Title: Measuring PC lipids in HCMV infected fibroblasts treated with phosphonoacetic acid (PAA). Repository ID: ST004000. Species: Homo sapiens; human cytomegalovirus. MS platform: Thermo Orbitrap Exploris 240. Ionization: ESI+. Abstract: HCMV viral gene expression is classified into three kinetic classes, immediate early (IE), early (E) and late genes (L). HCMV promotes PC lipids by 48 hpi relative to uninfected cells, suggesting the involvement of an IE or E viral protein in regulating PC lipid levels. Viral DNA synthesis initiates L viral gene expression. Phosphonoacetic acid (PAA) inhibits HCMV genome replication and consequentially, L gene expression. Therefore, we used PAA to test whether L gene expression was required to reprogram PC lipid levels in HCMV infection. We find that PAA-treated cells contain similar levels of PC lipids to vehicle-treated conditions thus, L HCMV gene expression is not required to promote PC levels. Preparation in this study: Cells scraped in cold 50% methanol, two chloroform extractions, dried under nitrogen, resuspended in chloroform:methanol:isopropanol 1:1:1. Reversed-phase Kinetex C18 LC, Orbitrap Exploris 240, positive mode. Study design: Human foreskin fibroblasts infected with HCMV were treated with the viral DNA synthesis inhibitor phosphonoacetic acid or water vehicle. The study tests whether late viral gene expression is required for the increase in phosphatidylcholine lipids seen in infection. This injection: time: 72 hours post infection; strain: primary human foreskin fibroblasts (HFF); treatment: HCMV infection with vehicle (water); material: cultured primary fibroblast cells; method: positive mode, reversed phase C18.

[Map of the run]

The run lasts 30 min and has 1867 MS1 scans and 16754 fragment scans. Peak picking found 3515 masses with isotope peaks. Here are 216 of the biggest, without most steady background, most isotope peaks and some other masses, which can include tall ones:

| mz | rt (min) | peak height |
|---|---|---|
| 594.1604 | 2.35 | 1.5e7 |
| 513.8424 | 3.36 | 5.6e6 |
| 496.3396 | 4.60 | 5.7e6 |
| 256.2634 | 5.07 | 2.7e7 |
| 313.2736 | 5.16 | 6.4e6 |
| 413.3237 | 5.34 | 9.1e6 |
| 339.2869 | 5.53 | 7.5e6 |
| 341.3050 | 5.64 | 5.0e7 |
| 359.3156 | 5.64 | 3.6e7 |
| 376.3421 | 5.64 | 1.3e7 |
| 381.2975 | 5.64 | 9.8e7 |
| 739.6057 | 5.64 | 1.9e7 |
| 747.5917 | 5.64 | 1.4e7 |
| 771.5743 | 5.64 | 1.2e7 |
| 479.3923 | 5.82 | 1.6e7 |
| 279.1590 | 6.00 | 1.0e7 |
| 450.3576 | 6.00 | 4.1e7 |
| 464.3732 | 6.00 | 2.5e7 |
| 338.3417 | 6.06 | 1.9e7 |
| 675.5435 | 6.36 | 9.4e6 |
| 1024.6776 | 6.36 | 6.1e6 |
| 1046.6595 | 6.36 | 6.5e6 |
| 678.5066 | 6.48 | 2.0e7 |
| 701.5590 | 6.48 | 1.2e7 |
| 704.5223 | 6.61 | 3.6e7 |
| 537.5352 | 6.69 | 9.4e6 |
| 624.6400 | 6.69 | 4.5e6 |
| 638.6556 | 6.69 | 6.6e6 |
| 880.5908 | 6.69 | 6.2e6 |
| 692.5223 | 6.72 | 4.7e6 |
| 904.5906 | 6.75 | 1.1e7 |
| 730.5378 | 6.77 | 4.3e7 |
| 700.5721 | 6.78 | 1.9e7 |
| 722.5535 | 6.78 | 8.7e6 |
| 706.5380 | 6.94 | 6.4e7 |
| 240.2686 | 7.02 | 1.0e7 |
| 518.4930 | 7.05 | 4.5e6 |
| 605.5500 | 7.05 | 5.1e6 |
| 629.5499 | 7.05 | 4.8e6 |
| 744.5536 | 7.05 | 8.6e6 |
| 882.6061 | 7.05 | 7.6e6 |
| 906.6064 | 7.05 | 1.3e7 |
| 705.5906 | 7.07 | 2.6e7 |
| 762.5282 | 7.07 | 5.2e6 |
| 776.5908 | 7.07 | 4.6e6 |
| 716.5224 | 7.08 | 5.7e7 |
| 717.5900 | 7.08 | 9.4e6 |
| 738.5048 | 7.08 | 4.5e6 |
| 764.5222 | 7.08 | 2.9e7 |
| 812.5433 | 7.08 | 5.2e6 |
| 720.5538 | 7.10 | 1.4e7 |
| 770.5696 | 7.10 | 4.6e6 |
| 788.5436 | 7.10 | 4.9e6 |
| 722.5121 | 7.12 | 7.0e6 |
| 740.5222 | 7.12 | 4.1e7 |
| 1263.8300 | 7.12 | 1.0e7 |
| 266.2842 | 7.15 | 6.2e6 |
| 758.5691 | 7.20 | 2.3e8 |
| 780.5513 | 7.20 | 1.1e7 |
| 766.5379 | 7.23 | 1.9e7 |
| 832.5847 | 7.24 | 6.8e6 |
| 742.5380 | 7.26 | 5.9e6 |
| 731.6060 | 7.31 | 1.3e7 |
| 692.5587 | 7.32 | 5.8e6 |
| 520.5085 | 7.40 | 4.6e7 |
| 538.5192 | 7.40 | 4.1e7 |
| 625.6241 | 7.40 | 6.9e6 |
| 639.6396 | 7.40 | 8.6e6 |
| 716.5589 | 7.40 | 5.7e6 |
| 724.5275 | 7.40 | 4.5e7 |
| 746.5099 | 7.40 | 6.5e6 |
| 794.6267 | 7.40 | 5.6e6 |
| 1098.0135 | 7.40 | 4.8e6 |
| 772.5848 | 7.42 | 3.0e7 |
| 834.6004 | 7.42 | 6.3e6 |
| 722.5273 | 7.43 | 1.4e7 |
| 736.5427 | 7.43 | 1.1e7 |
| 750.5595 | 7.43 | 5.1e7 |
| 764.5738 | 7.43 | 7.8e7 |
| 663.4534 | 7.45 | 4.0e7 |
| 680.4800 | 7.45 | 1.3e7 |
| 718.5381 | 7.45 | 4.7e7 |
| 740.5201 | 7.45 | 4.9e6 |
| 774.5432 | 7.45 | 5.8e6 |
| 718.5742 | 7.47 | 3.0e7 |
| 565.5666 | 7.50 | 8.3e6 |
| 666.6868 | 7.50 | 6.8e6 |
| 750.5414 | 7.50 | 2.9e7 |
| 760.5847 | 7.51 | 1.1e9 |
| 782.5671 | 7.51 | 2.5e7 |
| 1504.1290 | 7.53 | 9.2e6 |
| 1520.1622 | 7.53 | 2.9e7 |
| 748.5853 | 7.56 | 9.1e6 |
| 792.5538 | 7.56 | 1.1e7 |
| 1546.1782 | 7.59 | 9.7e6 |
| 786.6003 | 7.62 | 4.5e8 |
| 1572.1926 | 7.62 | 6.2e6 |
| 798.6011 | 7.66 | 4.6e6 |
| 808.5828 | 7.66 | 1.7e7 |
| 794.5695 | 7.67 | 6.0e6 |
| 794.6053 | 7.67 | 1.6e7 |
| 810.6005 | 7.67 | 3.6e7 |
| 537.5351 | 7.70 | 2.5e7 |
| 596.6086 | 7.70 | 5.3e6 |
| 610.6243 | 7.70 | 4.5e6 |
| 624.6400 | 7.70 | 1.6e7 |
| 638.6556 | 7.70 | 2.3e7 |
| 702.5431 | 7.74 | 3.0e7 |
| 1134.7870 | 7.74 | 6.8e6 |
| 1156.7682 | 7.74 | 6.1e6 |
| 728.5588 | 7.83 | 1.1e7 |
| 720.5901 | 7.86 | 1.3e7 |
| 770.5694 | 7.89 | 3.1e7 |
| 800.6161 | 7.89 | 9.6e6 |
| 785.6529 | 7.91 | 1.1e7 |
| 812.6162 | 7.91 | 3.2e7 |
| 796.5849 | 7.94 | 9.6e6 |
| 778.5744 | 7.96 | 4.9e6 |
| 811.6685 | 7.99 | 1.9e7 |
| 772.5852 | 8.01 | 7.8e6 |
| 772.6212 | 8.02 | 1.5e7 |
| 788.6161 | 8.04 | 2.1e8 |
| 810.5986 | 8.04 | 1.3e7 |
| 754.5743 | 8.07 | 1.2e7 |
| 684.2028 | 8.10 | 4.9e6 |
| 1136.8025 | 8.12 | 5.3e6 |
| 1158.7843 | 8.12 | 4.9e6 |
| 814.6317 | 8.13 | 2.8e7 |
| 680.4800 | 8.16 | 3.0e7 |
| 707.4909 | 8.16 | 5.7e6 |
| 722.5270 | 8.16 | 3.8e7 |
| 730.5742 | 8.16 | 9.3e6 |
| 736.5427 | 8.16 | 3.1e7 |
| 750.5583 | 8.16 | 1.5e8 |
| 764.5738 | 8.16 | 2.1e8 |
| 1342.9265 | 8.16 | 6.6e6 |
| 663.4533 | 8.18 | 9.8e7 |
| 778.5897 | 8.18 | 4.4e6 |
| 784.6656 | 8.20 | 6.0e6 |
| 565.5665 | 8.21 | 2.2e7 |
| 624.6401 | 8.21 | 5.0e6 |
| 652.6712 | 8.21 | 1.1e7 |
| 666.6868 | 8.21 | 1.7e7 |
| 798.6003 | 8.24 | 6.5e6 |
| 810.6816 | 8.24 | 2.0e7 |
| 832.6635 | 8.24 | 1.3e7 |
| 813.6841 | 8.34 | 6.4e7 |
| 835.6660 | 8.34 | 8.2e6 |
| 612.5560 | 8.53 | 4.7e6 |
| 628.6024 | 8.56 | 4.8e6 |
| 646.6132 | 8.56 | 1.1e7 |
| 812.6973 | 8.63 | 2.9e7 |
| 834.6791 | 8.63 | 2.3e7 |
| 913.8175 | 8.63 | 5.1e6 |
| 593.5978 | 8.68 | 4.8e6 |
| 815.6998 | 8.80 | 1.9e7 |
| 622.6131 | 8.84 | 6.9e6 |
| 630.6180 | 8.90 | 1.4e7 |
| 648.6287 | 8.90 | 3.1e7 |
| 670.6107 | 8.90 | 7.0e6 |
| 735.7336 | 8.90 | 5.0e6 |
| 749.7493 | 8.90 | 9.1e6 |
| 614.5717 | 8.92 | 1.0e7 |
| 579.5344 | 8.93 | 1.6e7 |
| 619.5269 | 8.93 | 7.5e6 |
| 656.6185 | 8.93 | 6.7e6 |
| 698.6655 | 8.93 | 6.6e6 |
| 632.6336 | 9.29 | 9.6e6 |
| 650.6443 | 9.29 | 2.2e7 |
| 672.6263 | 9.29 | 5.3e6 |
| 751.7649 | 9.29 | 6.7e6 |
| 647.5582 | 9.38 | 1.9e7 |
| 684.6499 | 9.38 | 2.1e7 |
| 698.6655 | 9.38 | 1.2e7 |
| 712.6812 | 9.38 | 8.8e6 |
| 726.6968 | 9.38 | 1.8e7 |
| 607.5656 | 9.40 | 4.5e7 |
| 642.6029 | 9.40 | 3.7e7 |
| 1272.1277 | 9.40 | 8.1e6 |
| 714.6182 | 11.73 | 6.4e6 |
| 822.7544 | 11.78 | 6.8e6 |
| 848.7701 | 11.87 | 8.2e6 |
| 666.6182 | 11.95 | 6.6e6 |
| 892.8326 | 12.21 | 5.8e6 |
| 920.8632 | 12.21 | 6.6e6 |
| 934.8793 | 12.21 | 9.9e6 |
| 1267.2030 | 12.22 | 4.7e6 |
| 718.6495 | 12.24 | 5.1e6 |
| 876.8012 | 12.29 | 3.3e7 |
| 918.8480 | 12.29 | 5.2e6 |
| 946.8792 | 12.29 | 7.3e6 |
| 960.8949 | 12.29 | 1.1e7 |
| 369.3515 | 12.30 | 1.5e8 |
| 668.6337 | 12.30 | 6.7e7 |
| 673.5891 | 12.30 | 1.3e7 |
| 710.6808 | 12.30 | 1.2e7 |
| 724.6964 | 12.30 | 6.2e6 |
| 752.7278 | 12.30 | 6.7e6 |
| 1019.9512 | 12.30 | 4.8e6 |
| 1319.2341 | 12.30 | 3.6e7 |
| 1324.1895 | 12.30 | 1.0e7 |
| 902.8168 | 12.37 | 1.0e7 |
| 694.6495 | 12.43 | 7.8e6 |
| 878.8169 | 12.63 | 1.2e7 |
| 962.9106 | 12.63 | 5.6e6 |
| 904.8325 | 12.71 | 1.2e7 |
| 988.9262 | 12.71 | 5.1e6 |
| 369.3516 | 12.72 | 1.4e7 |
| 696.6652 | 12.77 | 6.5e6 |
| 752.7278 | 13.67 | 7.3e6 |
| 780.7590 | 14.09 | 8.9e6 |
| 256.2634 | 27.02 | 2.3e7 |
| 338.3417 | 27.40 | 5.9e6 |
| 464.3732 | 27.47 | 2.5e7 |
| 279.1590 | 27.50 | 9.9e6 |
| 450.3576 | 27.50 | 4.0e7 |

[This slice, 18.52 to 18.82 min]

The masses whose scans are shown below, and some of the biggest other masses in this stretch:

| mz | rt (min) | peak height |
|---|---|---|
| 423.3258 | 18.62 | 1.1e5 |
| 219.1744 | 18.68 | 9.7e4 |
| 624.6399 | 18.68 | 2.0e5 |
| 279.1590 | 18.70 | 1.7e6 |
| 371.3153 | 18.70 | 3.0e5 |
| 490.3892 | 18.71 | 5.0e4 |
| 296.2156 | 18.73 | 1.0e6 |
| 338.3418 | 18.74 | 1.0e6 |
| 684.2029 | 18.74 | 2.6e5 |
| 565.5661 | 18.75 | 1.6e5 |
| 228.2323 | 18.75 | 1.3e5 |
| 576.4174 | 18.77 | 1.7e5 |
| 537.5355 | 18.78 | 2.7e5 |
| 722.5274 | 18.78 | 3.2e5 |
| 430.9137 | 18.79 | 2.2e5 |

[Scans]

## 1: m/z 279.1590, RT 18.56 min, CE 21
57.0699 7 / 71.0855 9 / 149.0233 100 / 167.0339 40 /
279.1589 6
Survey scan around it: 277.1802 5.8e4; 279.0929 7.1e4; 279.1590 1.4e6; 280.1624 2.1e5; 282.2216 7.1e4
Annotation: [M+H]+ of C16H22O4; best candidate, uncertain: MEHP, CCCCC(CC)COC(=O)c1ccccc1C(=O)O. Class: Benzene and substituted derivatives.
Peaks: 57.0699 C4H9+; 71.0855 C5H11+; 149.0233 C8H5O3+ (loss of C8H18O); 167.0339 C8H7O4+ (loss of C8H16); 279.1589 precursor
Candidates for C16H22O4 [M+H]+, with the chance of each: MEHP, CCCCC(CC)COC(=O)c1ccccc1C(=O)O (67%); Octyl hydrogen phthalate, CCCCCCCCOC(=O)c1ccccc1C(=O)O (4%); something else (29%)

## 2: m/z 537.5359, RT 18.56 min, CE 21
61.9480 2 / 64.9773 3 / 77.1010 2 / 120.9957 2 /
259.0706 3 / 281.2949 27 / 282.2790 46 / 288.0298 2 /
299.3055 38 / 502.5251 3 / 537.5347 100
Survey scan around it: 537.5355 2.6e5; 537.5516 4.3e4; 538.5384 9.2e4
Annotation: [M+H]+ of C34H68N2O2; probably N-[2-(hexadecanoylamino)ethyl]hexadecanamide, CCCCCCCCCCCCCCCC(=O)NCCNC(=O)CCCCCCCCCCCCCCC or a near isomer.
Peaks: 281.2949 C18H37N2+; 282.2790 C18H36NO+; 299.3055 C18H39N2O+; 537.5347 precursor

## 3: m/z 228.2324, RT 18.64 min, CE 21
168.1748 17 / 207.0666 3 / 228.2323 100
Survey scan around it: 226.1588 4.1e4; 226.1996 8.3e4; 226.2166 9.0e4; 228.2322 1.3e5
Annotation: The ion is C14H30NO+. A better scan would help confirm this.
Peaks: 168.1748 C11H22N+ (loss of C3H8O); 228.2323 precursor

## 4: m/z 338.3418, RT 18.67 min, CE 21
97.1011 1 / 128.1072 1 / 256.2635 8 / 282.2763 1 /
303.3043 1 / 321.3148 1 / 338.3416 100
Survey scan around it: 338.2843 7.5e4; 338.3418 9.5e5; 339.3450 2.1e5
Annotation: C22H44NO+; most likely C22H43NO as [M+H]+. No structure assigned.
Peaks: 97.1011 C7H13+; 128.1072 C7H14NO+; 256.2635 C16H34NO+ (loss of C6H10); 303.3043 C22H39+ (loss of H2O + NH3); 321.3148 C22H41O+ (loss of NH3); 338.3416 precursor
Candidates for C22H43NO [M+H]+, with the chance of each: N-cyclohexylhexadecanamide, CCCCCCCCCCCCCCCC(=O)NC1CCCCC1 (11%); something else (89%)

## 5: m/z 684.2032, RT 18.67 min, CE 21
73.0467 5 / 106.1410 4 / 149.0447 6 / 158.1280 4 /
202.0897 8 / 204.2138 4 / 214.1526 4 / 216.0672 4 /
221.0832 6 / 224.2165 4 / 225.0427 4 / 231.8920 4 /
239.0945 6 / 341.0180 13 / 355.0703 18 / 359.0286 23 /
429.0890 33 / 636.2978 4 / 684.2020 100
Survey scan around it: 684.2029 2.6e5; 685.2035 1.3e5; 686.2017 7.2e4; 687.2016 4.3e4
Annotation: Reads as siloxane background ion.

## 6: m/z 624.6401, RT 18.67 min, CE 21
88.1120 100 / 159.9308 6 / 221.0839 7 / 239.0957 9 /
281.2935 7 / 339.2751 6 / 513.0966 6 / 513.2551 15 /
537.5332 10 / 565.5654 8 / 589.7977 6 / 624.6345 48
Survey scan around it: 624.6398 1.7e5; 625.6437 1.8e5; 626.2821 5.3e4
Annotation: Not annotated.

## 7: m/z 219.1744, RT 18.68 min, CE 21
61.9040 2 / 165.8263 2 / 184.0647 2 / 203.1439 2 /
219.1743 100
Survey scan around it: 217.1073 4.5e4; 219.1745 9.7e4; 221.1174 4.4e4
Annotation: Ion formula probably C15H23O+.

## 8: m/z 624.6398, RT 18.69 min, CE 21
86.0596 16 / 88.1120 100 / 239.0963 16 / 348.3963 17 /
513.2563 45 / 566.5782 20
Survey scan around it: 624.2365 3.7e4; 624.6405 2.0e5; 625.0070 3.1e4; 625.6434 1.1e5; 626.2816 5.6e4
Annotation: No annotation.

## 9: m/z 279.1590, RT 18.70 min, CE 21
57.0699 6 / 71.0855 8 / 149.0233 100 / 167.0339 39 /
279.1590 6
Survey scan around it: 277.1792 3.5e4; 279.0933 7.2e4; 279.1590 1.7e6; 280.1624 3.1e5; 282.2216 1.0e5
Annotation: [M+H]+ of C16H22O4; best candidate, uncertain: MEHP, CCCCC(CC)COC(=O)c1ccccc1C(=O)O.
Peaks: 57.0699 C4H9+; 71.0855 C5H11+; 149.0233 C8H5O3+ (loss of C8H18O); 167.0339 C8H7O4+ (loss of C8H16); 279.1590 precursor
Candidates for C16H22O4 [M+H]+, with the chance of each: MEHP, CCCCC(CC)COC(=O)c1ccccc1C(=O)O (67%); Octyl hydrogen phthalate, CCCCCCCCOC(=O)c1ccccc1C(=O)O (4%); something else (29%)

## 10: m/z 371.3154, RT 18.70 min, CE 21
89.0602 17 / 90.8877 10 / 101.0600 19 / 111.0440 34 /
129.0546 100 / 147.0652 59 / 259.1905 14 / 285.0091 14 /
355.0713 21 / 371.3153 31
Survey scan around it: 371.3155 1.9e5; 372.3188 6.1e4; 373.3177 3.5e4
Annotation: [M+H]+ of C22H42O4, probably Di(2-ethylhexyl) adipate, CCCCC(CC)COC(=O)CCCCC(=O)OCC(CC)CCCC.
Peaks: 101.0600 C5H9O2+; 111.0440 C6H7O2+; 129.0546 C6H9O3+; 147.0652 C6H11O4+; 259.1905 C14H27O4+ (piece *OC(=O)CCCCC(=O)OCC(CC)CCCC); 371.3153 precursor
Candidates for C22H42O4 [M+H]+, with the chance of each: Di(2-ethylhexyl) adipate, CCCCC(CC)COC(=O)CCCCC(=O)OCC(CC)CCCC (74%); Dioctyl adipate, CCCCCCCCOC(=O)CCCCC(=O)OCCCCCCCC (7%); something else (19%)

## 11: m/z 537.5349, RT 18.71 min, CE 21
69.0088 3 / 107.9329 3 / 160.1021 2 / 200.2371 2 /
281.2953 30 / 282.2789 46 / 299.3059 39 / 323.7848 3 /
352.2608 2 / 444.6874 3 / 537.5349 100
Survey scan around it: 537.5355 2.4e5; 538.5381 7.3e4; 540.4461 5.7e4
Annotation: [M+H]+ of C34H68N2O2; probably N-[2-(hexadecanoylamino)ethyl]hexadecanamide, CCCCCCCCCCCCCCCC(=O)NCCNC(=O)CCCCCCCCCCCCCCC or a near isomer.
Peaks: 69.0088 C2HN2O+; 200.2371 C13H30N+; 281.2953 C18H37N2+; 282.2789 C18H36NO+; 299.3059 C18H39N2O+; 537.5349 precursor

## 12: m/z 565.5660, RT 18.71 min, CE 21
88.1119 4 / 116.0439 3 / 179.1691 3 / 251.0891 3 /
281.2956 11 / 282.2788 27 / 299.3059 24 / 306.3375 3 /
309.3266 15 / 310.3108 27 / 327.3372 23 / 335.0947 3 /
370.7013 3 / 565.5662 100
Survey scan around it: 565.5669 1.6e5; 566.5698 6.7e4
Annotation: [M+H]+ of C36H72N2O2; probably N-[2-(hexadecanoylamino)ethyl]octadecanamide, CCCCCCCCCCCCCCCCCC(=O)NCCNC(=O)CCCCCCCCCCCCCCC or a near isomer.
Peaks: 88.1119 C5H14N+; 281.2956 C18H37N2+; 282.2788 C18H36NO+; 299.3059 C18H39N2O+; 309.3266 C20H41N2+; 310.3108 C20H40NO+; 327.3372 C20H43N2O+; 565.5662 precursor

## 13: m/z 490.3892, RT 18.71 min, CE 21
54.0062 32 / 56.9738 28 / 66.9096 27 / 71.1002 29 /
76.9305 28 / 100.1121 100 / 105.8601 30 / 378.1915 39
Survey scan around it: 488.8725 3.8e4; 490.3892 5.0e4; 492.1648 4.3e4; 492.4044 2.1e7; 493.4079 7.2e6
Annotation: Ion formula probably C30H52NO4+. Some main peaks are unassigned, so the spectrum may be mixed.

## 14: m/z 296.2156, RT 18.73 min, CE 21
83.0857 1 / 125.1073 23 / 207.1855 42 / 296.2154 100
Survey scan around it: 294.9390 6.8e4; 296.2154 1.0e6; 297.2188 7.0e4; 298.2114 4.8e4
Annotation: Tentative formulas, best first: C16H30N3S+ 0.88. The first would be C16H29N3S as [M+H]+. If C16H30N3S+: peaks explained: 207.1855 C13H23N2+, 125.1073 C7H13N2+.

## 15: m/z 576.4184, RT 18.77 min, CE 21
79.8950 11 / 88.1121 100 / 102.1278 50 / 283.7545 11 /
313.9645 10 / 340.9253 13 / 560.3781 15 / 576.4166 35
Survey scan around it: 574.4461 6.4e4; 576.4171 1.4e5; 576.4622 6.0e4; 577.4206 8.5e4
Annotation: No annotation.

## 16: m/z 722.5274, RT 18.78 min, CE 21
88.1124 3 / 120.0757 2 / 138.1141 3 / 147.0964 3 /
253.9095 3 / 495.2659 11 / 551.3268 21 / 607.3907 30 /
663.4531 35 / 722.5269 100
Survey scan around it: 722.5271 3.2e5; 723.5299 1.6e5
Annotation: Precursor loses C3H9N to 663.4531. Tentative formulas, best first: C45H73NO4P+ 0.39.

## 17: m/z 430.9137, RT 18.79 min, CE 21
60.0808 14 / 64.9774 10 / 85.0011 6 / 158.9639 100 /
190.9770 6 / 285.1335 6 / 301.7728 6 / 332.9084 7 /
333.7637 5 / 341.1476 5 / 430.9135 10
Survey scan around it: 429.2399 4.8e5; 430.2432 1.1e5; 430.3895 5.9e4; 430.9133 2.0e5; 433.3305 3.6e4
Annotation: Reads as salt cluster ion. A better scan would help confirm this.

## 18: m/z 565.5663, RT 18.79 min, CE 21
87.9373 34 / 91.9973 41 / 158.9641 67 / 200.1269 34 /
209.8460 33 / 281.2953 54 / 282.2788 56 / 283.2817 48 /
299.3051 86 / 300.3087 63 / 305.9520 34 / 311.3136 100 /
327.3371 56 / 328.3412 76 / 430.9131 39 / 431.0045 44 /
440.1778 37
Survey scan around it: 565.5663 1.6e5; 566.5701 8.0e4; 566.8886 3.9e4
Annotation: The ion is C36H73N2O2+. Some main peaks are unassigned, so the spectrum may be mixed.

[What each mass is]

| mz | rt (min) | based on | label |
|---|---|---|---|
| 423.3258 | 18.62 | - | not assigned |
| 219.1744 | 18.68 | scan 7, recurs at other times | tentatively C15H23O+ (perhaps background, or a peak's tail) |
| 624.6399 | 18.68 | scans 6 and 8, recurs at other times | not assigned (perhaps background, or a peak's tail) |
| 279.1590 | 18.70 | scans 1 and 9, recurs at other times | tentatively MEHP, C16H22O4 [M+H]+, usually a lab contaminant (perhaps background, or a peak's tail) |
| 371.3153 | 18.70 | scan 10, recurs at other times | likely Di(2-ethylhexyl) adipate, C22H42O4 [M+H]+, usually a lab contaminant (perhaps background, or a peak's tail) |
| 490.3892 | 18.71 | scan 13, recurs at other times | tentatively C30H52NO4+ (the spectrum may be mixed) (perhaps background, or a peak's tail) |
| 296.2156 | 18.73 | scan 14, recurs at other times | not assigned (perhaps background, or a peak's tail) |
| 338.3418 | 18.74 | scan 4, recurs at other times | probably C22H43NO [M+H]+ (perhaps background, or a peak's tail) |
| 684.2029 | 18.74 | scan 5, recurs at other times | probably a siloxane background ion (perhaps background, or a peak's tail) |
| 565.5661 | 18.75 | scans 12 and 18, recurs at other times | likely N-[2-(hexadecanoylamino)ethyl]octadecanamide or an isomer, C36H72N2O2 [M+H]+, usually a lab contaminant (perhaps background, or a peak's tail) |
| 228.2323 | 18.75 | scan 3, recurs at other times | probably C14H30NO+ (perhaps background, or a peak's tail) |
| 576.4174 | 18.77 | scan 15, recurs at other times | not assigned (perhaps background, or a peak's tail) |
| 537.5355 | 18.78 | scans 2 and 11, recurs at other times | likely N-[2-(hexadecanoylamino)ethyl]hexadecanamide or an isomer, C34H68N2O2 [M+H]+, usually a lab contaminant (perhaps background, or a peak's tail) |
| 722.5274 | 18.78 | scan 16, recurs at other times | not assigned (perhaps background, or a peak's tail) |
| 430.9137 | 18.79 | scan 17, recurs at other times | probably a salt cluster ion (perhaps background, or a peak's tail) |